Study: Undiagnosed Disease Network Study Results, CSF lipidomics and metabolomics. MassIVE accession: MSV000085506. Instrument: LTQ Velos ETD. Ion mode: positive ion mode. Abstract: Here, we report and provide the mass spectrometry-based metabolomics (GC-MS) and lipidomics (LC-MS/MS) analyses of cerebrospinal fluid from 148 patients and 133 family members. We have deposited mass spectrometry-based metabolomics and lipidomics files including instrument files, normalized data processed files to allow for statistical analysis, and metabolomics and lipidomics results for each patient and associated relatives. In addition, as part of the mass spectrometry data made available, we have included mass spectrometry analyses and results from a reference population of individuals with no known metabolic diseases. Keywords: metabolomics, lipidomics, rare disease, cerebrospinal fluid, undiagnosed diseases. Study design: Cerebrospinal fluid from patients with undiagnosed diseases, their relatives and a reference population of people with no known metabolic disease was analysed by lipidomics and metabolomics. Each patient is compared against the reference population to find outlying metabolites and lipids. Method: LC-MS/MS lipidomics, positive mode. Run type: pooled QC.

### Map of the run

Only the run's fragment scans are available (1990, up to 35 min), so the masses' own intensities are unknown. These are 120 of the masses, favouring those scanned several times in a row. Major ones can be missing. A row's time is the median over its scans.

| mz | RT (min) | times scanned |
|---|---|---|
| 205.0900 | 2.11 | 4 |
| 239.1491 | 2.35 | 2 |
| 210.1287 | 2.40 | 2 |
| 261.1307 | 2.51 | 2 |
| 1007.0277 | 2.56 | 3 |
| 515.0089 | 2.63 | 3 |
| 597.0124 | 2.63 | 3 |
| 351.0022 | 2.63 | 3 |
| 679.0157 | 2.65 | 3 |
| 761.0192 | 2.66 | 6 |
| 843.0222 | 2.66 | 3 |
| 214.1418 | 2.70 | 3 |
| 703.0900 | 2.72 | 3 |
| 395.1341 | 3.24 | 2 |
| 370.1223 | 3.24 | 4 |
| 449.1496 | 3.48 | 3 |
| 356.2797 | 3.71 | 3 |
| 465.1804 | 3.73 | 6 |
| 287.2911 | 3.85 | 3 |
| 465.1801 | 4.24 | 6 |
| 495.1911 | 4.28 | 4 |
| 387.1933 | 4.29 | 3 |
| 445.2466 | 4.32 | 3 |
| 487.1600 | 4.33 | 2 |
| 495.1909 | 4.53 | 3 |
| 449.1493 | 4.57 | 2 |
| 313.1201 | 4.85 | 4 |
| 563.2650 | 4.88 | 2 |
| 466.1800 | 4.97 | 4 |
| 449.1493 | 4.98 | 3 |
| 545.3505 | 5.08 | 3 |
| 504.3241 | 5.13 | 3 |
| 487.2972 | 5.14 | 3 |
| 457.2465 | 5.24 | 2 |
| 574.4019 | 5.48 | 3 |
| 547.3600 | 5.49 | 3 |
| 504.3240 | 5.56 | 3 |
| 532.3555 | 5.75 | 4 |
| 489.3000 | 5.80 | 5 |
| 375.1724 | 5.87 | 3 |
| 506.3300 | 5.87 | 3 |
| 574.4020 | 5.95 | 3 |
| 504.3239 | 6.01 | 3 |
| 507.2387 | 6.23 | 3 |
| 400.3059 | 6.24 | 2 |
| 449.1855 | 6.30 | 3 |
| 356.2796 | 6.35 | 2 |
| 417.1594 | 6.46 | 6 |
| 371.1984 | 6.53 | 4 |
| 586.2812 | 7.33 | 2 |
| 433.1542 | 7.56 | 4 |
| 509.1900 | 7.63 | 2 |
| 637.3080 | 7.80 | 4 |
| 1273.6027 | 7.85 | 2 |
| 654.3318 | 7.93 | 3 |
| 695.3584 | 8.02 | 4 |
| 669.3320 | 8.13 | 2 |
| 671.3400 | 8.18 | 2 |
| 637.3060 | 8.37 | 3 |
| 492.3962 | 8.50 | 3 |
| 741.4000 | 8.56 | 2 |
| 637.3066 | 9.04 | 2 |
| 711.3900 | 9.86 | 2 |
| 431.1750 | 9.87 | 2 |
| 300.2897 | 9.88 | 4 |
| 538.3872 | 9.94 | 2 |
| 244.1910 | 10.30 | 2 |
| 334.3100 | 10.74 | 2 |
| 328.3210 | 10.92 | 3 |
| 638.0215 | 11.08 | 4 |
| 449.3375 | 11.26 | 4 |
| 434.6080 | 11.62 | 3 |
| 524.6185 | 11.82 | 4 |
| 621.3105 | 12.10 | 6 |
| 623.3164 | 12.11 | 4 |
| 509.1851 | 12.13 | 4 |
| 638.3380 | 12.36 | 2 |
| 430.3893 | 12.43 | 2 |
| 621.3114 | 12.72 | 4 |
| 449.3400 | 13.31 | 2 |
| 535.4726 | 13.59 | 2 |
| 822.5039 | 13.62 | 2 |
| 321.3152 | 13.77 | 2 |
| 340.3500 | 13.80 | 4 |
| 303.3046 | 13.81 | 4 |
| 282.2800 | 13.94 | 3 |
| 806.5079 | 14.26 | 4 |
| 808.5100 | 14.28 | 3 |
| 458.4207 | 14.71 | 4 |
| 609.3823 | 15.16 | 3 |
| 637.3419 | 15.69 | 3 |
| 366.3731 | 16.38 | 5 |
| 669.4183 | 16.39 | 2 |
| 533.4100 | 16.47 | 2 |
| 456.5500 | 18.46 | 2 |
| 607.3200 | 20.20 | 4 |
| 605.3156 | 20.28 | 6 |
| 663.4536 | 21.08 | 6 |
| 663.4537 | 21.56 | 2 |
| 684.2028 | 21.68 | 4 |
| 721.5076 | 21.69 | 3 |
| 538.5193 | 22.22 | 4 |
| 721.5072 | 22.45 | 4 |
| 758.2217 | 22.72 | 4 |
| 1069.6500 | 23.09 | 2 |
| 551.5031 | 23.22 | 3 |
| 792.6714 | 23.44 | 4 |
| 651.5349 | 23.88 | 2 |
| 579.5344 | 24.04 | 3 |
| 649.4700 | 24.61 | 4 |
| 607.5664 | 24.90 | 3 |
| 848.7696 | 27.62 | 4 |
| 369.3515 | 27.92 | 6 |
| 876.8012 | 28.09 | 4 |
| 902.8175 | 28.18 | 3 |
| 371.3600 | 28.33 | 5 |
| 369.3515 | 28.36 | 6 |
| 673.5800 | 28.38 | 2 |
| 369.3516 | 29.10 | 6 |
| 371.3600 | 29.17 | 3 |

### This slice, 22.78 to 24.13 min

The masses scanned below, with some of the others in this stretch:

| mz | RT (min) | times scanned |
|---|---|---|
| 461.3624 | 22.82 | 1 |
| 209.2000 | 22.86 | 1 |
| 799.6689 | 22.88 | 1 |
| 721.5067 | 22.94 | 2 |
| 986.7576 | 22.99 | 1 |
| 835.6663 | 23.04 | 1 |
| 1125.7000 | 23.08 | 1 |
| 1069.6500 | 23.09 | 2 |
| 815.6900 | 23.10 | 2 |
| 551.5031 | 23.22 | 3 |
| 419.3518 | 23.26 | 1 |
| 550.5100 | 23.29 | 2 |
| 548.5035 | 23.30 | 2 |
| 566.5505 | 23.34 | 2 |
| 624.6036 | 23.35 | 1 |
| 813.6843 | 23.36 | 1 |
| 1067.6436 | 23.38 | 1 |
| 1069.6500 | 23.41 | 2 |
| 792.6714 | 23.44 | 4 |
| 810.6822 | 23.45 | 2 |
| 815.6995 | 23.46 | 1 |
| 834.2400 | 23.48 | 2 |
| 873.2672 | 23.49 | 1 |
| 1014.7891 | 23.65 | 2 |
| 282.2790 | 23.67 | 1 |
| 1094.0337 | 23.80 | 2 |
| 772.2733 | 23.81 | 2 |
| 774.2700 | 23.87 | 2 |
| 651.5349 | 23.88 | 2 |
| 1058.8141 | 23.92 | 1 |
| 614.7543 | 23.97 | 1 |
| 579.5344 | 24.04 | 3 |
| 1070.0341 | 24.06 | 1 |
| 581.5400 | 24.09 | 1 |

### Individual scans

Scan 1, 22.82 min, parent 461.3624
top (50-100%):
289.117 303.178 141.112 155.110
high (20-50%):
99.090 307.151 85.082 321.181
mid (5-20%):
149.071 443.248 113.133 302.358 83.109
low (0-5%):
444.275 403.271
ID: Composition C29H49O4+; not identified further. This scan alone may not settle the call. Some main peaks are unassigned, so the spectrum may be mixed.

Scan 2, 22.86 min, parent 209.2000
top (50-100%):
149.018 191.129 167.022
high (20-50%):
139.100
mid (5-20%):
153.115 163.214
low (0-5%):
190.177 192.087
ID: Likely siloxane background ion. This scan alone may not settle the call. Estimated probability 0.93.

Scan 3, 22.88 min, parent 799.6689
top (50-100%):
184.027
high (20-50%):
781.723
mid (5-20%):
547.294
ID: Composition C46H92N2O6P+; not identified further. This scan alone may not settle the call.

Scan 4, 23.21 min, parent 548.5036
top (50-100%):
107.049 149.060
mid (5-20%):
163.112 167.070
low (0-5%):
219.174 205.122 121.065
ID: Likely Irganox 1076, CCCCCCCCCCCCCCCCCCOC(=O)CCc1cc(C(C)(C)C)c(O)c(C(C)(C)C)c1 or a close isomer (C35H62O3, [M+NH4]+). Estimated probability 0.82.
Peaks: 107.049: C7H7O+; 149.060: C9H9O2+; 163.112: C11H15O+; 167.070: C9H11O3+; 219.174: C15H23O+

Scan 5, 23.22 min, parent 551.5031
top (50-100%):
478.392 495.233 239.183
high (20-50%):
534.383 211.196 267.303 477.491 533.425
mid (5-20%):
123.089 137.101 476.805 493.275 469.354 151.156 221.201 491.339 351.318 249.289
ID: Composition C35H67O4+; not identified further. This scan alone may not settle the call.

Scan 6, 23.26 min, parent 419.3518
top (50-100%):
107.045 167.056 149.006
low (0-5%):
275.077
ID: Best ion formula, uncertain: C27H47O3+. This scan alone may not settle the call. Some main peaks are unassigned, so the spectrum may be mixed.

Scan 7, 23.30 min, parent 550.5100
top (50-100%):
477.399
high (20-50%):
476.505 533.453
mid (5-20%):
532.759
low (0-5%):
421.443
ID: Best ion formula, uncertain: C35H66NO3+. What was isolated is the M+2 isotope of that ion.

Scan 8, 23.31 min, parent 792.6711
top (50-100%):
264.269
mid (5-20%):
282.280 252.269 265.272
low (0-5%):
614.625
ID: Likely the lipid HexCer 42:2;O2 (C48H91NO8, [M+H-H2O]+). Estimated probability 0.72.
Peaks: 252.269: C17H34N+; 264.269: C18H34N+; 282.280: C18H36NO+

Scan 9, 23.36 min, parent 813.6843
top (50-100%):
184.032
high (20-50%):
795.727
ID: Likely the lipid SM 42:2;O2 (C47H93N2O6P, [M+H]+). This scan alone may not settle the call. Estimated probability 0.83.

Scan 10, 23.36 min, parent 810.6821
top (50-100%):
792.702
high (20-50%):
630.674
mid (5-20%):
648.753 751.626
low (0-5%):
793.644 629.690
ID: Best ion formula, uncertain: C48H92NO8+. This scan alone may not settle the call. Some main peaks are unassigned, so the spectrum may be mixed.

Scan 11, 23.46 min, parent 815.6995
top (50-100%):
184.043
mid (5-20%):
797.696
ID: Likely the lipid SM 42:1;O2 (C47H95N2O6P, [M+H]+). This scan alone may not settle the call. Estimated probability 0.75.

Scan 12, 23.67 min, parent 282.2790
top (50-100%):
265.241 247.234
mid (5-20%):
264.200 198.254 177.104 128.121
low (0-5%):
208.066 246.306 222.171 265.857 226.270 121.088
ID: Composition C18H36NO+; not identified further.

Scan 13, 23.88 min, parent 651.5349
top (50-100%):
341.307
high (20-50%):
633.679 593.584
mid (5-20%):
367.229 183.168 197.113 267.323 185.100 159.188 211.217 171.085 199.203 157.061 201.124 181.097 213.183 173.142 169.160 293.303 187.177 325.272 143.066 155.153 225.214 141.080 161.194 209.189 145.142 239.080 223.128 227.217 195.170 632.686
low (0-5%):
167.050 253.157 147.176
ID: Best ion formula, uncertain: C43H71O4+.

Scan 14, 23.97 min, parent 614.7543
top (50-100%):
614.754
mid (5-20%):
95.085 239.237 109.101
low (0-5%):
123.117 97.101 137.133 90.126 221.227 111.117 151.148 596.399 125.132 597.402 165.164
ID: Low-mass fragments fit 165.164 C12H21+, 151.148 C11H19+, 137.133 C10H17+, 125.132 C9H17+, 123.117 C9H15+, 111.117 C8H15+, 109.101 C8H13+, 97.101 C7H13+, 95.085 C7H11+. Formula: undetermined. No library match.

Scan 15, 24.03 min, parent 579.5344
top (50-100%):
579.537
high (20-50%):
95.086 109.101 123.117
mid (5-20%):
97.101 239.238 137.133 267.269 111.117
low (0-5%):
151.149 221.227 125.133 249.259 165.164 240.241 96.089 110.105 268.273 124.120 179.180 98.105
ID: Best ion formula, uncertain: C37H71O4+.
Peaks: 95.086: C7H11+; 97.101: C7H13+; 109.101: C8H13+; 111.117: C8H15+; 123.117: C9H15+; 125.133: C9H17+; 137.133: C10H17+; 151.149: C11H19+; 165.164: C12H21+; 221.227: C16H29+; 239.238: C16H31O+; 249.259: C18H33+; 267.269: C18H35O+; 579.537: C37H71O4+ (precursor)

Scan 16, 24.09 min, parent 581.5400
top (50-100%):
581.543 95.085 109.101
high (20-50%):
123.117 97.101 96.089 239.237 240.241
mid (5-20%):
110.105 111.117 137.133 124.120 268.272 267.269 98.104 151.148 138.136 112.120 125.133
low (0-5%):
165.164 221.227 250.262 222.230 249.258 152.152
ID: Low-mass fragments fit 165.164 C12H21+, 151.148 C11H19+, 137.133 C10H17+, 125.133 C9H17+, 123.117 C9H15+, 111.117 C8H15+, 109.101 C8H13+, 97.101 C7H13+, 95.085 C7H11+. Formula candidates: C39H69N2O+, score 0.11. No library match.

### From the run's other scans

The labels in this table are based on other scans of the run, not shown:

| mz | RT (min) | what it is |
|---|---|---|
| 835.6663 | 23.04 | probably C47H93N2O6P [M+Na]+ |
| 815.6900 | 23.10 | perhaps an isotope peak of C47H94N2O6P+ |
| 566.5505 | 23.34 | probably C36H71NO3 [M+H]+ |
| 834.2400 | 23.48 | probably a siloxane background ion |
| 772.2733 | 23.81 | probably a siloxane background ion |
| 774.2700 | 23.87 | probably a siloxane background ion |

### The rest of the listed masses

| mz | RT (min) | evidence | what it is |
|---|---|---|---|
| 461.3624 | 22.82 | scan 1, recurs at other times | probably C29H49O4+ (the spectrum may be mixed) (perhaps background, or a peak's tail) |
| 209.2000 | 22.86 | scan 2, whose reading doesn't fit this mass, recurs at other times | unknown (perhaps background, or a peak's tail) |
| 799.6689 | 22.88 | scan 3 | probably C46H92N2O6P+ |
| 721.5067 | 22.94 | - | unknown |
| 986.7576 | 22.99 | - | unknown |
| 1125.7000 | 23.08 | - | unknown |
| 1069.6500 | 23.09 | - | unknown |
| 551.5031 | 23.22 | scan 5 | probably C35H67O4+ |
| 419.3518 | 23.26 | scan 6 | tentatively C27H47O3+ (the spectrum may be mixed) |
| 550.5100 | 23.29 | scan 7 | perhaps an isotope peak of C35H66NO3+ |
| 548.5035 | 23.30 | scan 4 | likely Irganox 1076 or an isomer, C35H62O3 [M+NH4]+, usually a lab contaminant |
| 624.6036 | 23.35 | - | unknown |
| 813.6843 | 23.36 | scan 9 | likely SM 42:2;O2, C47H93N2O6P [M+H]+ |
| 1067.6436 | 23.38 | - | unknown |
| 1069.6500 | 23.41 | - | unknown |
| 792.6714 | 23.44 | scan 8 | likely HexCer 42:2;O2, C48H91NO8 [M+H-H2O]+ |
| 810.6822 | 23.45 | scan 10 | tentatively C48H92NO8+ (the spectrum may be mixed) |
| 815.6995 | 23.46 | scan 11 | likely SM 42:1;O2, C47H95N2O6P [M+H]+ |
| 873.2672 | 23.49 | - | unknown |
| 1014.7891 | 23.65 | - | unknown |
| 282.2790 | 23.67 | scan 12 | probably C18H36NO+ |
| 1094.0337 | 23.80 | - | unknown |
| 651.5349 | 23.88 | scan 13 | tentatively C43H71O4+ |
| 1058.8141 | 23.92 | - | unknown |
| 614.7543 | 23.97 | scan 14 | unknown |
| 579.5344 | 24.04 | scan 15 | tentatively C37H71O4+ |
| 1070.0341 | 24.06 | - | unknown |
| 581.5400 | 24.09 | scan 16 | unknown |